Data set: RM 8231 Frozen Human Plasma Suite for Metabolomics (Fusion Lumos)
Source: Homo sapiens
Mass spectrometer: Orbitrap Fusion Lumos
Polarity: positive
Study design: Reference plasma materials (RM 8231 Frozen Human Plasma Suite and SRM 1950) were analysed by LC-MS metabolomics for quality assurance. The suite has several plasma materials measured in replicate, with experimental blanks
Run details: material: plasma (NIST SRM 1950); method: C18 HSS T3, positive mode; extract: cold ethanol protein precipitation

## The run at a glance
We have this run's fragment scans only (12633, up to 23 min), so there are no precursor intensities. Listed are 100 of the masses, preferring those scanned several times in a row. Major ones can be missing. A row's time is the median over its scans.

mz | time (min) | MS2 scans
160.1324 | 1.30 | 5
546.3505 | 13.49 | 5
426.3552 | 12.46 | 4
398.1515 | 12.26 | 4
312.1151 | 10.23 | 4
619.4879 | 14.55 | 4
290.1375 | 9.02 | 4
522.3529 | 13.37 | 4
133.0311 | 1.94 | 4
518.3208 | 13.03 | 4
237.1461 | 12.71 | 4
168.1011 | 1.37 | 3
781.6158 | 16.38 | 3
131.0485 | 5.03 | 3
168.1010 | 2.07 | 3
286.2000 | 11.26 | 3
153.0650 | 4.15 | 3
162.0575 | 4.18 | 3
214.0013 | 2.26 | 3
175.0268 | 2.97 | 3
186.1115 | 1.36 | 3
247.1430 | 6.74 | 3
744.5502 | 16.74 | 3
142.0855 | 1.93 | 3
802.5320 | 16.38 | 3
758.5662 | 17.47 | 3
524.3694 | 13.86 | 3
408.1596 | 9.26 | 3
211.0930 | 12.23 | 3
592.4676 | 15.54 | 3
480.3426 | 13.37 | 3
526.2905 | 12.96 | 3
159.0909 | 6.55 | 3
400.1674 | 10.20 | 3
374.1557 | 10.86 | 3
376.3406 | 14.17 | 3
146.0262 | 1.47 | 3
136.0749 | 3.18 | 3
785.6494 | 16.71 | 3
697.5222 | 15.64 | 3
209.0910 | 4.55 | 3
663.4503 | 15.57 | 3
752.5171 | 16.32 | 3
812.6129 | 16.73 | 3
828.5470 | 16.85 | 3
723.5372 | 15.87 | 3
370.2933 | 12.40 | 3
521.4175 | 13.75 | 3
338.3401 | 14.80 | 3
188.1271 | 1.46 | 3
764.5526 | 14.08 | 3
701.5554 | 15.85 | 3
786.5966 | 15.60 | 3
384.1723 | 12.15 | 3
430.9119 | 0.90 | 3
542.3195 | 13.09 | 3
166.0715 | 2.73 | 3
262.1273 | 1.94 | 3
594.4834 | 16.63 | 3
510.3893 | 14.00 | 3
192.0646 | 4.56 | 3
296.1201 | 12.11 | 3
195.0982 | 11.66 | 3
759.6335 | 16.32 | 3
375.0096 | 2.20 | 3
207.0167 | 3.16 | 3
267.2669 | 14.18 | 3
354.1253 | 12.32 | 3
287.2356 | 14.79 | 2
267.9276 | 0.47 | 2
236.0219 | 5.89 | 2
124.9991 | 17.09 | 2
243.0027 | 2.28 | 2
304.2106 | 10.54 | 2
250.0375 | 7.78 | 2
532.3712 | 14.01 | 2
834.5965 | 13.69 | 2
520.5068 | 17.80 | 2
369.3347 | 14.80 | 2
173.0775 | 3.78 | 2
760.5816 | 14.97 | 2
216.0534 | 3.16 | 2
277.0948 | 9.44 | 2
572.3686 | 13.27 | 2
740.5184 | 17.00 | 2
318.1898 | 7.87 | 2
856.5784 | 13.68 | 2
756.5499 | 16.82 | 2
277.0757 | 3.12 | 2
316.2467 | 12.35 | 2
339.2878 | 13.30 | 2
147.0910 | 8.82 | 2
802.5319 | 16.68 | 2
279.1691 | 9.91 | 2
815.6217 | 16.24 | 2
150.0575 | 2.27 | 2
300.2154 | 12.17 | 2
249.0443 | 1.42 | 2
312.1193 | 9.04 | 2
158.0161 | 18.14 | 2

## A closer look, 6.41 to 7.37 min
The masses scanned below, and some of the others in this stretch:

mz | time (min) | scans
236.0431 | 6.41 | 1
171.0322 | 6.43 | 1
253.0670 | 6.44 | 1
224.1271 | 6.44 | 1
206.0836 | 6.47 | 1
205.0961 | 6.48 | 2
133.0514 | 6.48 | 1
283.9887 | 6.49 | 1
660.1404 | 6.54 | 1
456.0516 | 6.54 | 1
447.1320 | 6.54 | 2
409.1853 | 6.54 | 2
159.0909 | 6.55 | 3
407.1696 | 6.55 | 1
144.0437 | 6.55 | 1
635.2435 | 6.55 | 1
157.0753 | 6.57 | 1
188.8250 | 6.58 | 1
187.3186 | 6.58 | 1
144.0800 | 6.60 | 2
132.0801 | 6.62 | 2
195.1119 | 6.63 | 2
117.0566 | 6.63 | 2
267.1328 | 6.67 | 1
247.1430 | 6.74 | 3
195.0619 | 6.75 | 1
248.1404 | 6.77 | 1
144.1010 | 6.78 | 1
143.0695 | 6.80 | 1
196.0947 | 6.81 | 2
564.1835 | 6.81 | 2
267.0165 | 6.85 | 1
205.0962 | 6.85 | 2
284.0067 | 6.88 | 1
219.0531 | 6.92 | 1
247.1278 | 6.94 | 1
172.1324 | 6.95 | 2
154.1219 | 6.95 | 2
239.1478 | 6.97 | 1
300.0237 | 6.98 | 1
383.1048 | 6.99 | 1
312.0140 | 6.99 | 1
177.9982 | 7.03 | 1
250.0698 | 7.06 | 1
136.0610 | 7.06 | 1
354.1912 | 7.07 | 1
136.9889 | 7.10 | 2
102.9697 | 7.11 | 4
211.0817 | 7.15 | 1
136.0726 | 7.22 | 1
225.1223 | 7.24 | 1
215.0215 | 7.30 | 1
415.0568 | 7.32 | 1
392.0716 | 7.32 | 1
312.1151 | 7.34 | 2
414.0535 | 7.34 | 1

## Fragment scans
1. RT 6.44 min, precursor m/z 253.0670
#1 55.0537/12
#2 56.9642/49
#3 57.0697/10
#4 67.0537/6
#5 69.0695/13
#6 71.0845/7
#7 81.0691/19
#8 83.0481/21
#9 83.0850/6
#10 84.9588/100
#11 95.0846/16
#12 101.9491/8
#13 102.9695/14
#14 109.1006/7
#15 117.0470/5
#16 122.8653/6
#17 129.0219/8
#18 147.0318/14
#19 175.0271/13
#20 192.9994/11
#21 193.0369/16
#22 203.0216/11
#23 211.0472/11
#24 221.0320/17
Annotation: Small ions: 95.0846 C7H11+, 83.0850 C6H11+, 83.0481 C5H7O+, 81.0691 C6H9+, 71.0845 C5H11+, 69.0695 C5H9+, 67.0537 C5H7+, 57.0697 C4H9+, 55.0537 C4H7+.

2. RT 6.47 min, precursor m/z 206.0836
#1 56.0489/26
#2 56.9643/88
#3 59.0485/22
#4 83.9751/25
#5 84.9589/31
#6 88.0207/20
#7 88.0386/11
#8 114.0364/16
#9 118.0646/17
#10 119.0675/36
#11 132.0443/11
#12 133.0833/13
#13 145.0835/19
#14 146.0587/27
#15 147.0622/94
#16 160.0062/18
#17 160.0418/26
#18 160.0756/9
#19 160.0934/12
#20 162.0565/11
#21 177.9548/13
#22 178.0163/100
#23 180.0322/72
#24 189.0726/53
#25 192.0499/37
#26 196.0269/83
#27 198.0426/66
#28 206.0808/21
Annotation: Best ion formula, uncertain: C8H16NO3S+. The call may need more than this one scan. Some main peaks are unassigned, so the spectrum may be mixed.

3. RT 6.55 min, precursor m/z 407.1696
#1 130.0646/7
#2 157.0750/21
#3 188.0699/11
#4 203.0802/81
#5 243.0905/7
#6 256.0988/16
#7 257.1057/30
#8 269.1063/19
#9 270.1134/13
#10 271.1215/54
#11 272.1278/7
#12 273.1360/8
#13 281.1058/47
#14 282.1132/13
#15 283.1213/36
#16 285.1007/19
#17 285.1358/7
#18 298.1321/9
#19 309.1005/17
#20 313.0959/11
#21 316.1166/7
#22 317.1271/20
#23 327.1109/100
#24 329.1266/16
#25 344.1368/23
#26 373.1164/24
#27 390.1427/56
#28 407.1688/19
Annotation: Ion C22H23N4O4+, likely [M+H]+ of C22H22N4O4; structure open. Confidence 0.80.
Structure candidates for C22H22N4O4 [M+H]+, most likely first:
  NC(Cc1c(-c2[nH]c3ccccc3c2CC(N)C(=O)O)[nH]c2ccccc12)C(=O)O (0.48)
  CC(N)(C(=O)O)c1c(-n2cc(CC(N)C(=O)O)c3ccccc32)[nH]c2ccccc12 (0.08)
  other (0.44)
Annotated peaks:
  130.0646 C9H8N+
  157.0750 C10H9N2+
  188.0699 C11H10NO2+
  203.0802 C11H11N2O2+
  243.0905 C17H11N2+
  257.1057 C18H13N2+
  270.1134 C19H14N2+•
  271.1215 C19H15N2+
  273.1360 C19H17N2+
  281.1058 C20H13N2+
  282.1132 C20H14N2+•
  283.1213 C20H15N2+
  285.1007 C19H13N2O+
  285.1358 C20H17N2+
  298.1321 C20H16N3+
  309.1005 C21H13N2O+
  313.0959 C20H13N2O2+
  317.1271 C20H17N2O2+
  327.1109 C21H15N2O2+
  329.1266 C21H17N2O2+
  344.1368 C21H18N3O2+
  390.1427 C22H20N3O4+
  407.1688 C22H23N4O4+ (precursor)

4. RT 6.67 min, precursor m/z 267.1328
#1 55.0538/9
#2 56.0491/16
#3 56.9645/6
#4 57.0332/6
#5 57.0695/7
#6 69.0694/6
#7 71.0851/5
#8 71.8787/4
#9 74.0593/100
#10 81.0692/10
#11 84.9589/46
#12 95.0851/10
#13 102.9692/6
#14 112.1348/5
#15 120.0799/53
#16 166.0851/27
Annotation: Ion C13H19N2O4+, likely [M+H]+ of C13H18N2O4; structure open. Confidence 0.95. Class: Carboxylic acids and derivatives.
Structure candidates for C13H18N2O4 [M+H]+, most likely first:
  H-Thr-Phe-OH, CC(O)C(N)C(=O)NC(Cc1ccccc1)C(=O)O (0.23)
  other (0.77)
Annotated peaks:
  55.0538 C4H7+
  56.0491 C3H6N+
  57.0332 C3H5O+
  57.0695 C4H9+
  69.0694 C5H9+
  71.0851 C5H11+
  74.0593 C3H8NO+
  81.0692 C6H9+
  95.0851 C7H11+
  120.0799 C8H10N+
  166.0851 C9H12NO2+

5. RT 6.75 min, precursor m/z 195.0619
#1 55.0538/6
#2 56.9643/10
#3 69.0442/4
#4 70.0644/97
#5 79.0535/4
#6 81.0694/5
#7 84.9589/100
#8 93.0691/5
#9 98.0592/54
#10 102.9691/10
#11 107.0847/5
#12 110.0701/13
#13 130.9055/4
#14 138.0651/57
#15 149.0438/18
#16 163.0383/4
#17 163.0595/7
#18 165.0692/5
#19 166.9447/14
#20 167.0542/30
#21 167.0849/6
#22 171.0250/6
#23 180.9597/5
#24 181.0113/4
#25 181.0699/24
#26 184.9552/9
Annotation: Small ions: 138.0651 C6H8N3O+, 55.0538 C4H7+.

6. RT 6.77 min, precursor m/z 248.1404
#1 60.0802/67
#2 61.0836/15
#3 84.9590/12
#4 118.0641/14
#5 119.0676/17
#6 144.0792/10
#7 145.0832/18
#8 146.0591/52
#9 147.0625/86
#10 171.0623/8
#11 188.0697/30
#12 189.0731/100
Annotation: Small ions: 144.0792 C10H10N+, 118.0641 C8H8N+, 60.0802 C3H10N+.

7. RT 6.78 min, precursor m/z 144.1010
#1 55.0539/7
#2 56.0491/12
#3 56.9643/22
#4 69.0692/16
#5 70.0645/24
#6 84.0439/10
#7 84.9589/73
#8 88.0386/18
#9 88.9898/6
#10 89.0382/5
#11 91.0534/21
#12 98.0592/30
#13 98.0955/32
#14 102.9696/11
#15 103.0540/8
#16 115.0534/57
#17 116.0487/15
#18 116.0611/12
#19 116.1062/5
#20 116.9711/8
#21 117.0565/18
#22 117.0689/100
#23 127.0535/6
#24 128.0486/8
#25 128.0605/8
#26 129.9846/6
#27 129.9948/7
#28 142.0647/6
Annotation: Ion formula C7H14NO2+; adduct and structure open. This scan alone may not settle the call.

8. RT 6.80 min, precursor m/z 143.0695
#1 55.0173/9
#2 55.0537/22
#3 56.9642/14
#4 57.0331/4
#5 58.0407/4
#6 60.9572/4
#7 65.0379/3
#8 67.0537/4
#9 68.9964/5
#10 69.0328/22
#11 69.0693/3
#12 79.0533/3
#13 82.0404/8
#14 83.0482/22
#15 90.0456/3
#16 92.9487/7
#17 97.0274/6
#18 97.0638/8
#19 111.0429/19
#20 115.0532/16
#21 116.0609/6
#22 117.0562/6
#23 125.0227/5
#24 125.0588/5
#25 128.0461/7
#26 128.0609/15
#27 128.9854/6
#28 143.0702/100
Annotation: Ion formula C7H11O3+; adduct and structure open. Confidence 1.00.
Structure candidates for C7H10O3 [M+H]+, most likely first:
  mesifurane, COC1=C(C)OC(C)C1=O (0.26)
  other (0.74)
Annotated peaks:
  55.0173 C3H3O+
  55.0537 C4H7+
  57.0331 C3H5O+
  65.0379 C5H5+
  67.0537 C5H7+
  68.9964 C3HO2+
  69.0328 C4H5O+
  69.0693 C5H9+
  79.0533 C6H7+
  83.0482 C5H7O+
  90.0456 C7H6+•
  97.0274 C5H5O2+
  97.0638 C6H9O+
  111.0429 C6H7O2+
  125.0588 C7H9O2+
  143.0702 C7H11O3+ (precursor)

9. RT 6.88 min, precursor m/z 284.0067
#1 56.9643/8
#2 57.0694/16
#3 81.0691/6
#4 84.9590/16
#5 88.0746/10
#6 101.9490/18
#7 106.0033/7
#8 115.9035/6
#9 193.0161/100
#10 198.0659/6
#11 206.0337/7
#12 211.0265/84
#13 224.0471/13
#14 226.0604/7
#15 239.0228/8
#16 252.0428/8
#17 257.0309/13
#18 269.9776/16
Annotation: Small ions: 81.0691 C6H9+, 57.0694 C4H9+.

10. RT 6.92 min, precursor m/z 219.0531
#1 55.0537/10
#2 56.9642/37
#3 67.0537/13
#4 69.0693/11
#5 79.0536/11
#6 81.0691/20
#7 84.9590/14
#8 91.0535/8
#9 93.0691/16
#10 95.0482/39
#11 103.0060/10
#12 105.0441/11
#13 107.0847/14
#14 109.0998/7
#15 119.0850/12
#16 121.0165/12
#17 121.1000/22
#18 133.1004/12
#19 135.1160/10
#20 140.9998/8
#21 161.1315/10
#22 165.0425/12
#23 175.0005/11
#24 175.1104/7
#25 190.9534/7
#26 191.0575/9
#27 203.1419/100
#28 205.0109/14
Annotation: Small ions: 105.0441 C6H5N2+, 95.0482 C6H7O+, 81.0691 C6H9+, 79.0536 C6H7+, 69.0693 C5H9+, 67.0537 C5H7+, 55.0537 C4H7+.

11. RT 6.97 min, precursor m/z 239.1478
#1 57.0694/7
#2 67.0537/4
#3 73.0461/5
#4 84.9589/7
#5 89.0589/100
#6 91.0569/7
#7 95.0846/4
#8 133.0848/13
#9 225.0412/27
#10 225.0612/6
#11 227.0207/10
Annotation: Ion C10H23O6+, likely [M+H]+ of C10H22O6; structure open. Confidence 0.98.
Structure candidates for C10H22O6 [M+H]+, most likely first:
  pentaethylene glycol, OCCOCCOCCOCCOCCO (0.44)
  other (0.56)
Annotated peaks:
  57.0694 C4H9+
  67.0537 C5H7+
  89.0589 C4H9O2+
  95.0846 C7H11+
  133.0848 C6H13O3+

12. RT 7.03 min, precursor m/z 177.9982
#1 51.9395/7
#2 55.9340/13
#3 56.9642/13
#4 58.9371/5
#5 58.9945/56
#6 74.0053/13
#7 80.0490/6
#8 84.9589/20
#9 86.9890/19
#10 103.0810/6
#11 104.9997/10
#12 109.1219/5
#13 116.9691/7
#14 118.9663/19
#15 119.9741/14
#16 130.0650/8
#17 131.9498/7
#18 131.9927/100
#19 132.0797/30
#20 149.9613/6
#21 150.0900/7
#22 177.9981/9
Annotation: Ion C5H8NO2S2+, likely [M+H]+ of C5H7NO2S2; structure open. Confidence 0.95.
Structure candidates for C5H7NO2S2 [M+H]+, most likely first:
  CSC1=NC(C(=O)O)CS1 (in silico) (0.15)
  other (0.85)
Annotated peaks:
  58.9945 C2H3S+
  74.0053 C2H4NS+
  80.0490 C5H6N+
  86.9890 C3H3OS+
  104.9997 C3H5O2S+
  131.9927 C4H6NS2+
  177.9981 C5H8NO2S2+ (precursor)

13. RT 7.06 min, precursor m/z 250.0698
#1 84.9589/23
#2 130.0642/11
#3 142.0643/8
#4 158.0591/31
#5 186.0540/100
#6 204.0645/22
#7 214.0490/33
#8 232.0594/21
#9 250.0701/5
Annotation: Ion C12H12NO5+, likely [M+H]+ of C12H11NO5; structure open. Confidence 0.86.
Annotated peaks:
  130.0642 C9H8N+
  142.0643 C10H8N+
  158.0591 C10H8NO+
  186.0540 C11H8NO2+
  204.0645 C11H10NO3+
  214.0490 C12H8NO3+
  232.0594 C12H10NO4+
  250.0701 C12H12NO5+ (precursor)

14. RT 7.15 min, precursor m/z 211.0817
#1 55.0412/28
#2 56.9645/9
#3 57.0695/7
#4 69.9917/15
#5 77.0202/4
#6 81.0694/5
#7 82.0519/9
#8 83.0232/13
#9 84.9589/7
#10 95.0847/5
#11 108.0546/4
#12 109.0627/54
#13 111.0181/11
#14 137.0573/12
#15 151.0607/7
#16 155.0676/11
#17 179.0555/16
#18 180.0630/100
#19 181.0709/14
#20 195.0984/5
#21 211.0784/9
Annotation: Ion C8H11N4O3+, likely [M+H]+ of C8H10N4O3; structure open. Confidence 0.79.
Annotated peaks:
  57.0695 C4H9+
  69.9917 C2NO2+
  81.0694 C6H9+
  83.0232 C3H3N2O+
  108.0546 C5H6N3+
  109.0627 C5H7N3+•
  111.0181 C4H3N2O2+
  137.0573 C6H7N3O+•
  151.0607 C6H7N4O+
  155.0676 C6H9N3O2+•
  179.0555 C7H7N4O2+
  180.0630 C7H8N4O2+•
  181.0709 C7H9N4O2+

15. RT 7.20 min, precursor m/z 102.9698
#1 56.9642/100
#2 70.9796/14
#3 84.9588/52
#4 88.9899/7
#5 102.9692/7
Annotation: Reads as calcium adduct ion (CaCH3O3+). Confidence 0.91.

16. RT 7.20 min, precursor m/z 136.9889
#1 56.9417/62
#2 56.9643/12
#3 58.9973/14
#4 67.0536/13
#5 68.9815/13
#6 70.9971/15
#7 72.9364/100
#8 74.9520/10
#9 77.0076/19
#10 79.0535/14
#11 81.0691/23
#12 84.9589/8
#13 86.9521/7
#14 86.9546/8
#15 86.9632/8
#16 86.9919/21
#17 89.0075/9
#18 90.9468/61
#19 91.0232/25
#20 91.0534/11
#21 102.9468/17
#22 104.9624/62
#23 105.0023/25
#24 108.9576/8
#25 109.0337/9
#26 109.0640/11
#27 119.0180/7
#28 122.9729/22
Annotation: Reads as iron adduct ion (FeC2H9O3+). Confidence 0.97.

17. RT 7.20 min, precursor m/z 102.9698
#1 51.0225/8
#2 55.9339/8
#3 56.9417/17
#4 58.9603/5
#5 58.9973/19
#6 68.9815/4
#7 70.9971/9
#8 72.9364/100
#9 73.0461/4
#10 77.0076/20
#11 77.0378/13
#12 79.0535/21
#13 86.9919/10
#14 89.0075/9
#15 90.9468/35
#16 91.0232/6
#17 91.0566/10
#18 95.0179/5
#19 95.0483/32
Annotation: Reads as calcium adduct ion (CaCH3O3+). This scan alone may not settle the call. Confidence 0.89.

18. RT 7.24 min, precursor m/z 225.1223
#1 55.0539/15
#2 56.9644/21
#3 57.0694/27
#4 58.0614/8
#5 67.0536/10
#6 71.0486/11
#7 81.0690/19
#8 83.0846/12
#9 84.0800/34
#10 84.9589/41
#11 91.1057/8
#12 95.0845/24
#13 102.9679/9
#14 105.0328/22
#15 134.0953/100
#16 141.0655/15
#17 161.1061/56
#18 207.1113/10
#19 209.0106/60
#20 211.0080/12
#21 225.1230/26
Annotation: Best ion formula, uncertain: C11H17N2O3+. Confidence 0.90.
Annotated peaks:
  55.0539 C4H7+
  57.0694 C4H9+
  67.0536 C5H7+
  71.0486 C4H7O+
  81.0690 C6H9+
  83.0846 C6H11+
  84.0800 C5H10N+
  95.0845 C7H11+
  105.0328 C7H5O+
  134.0953 C9H12N+
  141.0655 C6H9N2O2+
  161.1061 C10H13N2+
  207.1113 C11H15N2O2+
  225.1230 C11H17N2O3+ (precursor)

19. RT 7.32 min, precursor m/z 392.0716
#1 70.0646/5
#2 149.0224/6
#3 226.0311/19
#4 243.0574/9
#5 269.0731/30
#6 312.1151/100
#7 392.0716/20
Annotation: Ion C17H18N3O4S2+, likely [M+H]+ of C17H17N3O4S2; structure open. Confidence 0.99. Class: Benzothiazepines.
Structure candidates for C17H17N3O4S2 [M+H]+, most likely first:
  O=S(=O)(O)Oc1ccc2c(c1)Sc1ccccc1C(N1CCNCC1)=N2 (in silico) (0.22)
  other (0.78)
Annotated peaks:
  70.0646 C4H8N+
  149.0224 C8H5O3+
  243.0574 C13H11N2OS+
  269.0731 C15H13N2OS+
  312.1151 C17H18N3OS+
  392.0716 C17H18N3O4S2+ (precursor)

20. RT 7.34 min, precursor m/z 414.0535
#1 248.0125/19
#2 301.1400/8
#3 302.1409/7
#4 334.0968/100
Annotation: Appears at about the same time as scan 19, and together they fit one molecule, C17H17N3O4S2, as [M+H]+ there and [M+Na]+ here. The ion is then C17H17N3NaO4S2+.
Annotated peaks:
  248.0125 C13H7NNaOS+
  334.0968 C17H17N3NaOS+

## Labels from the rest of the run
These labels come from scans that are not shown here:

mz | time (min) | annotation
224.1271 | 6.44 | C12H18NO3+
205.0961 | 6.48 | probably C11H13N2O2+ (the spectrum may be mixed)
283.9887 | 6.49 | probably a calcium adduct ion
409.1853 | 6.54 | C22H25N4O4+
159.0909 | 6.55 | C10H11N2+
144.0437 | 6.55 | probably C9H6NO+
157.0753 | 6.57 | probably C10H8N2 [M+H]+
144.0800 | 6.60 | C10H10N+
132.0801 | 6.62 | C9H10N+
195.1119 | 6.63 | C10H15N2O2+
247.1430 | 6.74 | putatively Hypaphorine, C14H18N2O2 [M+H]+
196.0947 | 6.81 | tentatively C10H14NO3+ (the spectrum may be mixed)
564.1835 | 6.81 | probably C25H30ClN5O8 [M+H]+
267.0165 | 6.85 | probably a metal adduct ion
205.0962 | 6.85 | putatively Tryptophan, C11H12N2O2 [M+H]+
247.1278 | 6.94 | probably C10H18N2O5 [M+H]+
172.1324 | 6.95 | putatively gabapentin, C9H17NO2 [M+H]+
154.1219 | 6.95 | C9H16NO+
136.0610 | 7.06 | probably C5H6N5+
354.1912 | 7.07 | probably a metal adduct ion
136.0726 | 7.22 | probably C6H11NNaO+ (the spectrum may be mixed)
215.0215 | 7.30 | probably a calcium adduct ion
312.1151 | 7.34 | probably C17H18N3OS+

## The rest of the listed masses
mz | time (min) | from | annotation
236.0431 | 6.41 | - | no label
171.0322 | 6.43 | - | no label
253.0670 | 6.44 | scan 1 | no label
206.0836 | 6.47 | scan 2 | tentatively C8H16NO3S+ (the spectrum may be mixed)
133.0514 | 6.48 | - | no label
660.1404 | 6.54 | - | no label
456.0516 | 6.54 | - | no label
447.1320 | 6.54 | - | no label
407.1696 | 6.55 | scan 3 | probably C22H22N4O4 [M+H]+
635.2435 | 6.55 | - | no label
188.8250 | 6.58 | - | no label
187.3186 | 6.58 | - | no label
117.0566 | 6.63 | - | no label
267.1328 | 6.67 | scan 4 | probably C13H18N2O4 [M+H]+
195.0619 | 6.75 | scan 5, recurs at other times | no label (perhaps background, or a peak's tail)
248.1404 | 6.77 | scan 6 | no label
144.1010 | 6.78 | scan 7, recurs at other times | probably C7H14NO2+ (perhaps background, or a peak's tail)
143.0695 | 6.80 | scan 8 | C7H11O3+
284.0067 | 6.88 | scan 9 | no label
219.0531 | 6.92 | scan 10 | no label
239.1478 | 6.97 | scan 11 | probably C10H22O6 [M+H]+
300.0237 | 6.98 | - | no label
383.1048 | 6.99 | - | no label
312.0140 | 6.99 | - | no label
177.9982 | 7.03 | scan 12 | probably C5H7NO2S2 [M+H]+
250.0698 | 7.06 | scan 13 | probably C12H11NO5 [M+H]+
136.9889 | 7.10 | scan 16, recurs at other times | probably an iron adduct ion (perhaps background, or a peak's tail)
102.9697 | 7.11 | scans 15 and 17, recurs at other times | probably a calcium adduct ion (perhaps background, or a peak's tail)
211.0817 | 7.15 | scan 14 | probably C8H10N4O3 [M+H]+
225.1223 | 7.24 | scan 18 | tentatively C11H17N2O3+
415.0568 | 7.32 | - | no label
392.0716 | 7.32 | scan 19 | probably C17H17N3O4S2 [M+H]+
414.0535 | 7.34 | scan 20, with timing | probably [M+Na]+ of the molecule that gives 392.0716 (C17H17N3O4S2)

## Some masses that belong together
- At 7.32 min, 2 masses probably come from one molecule, C17H17N3O4S2: 392.0716 [M+H]+ and 414.0535 [M+Na]+.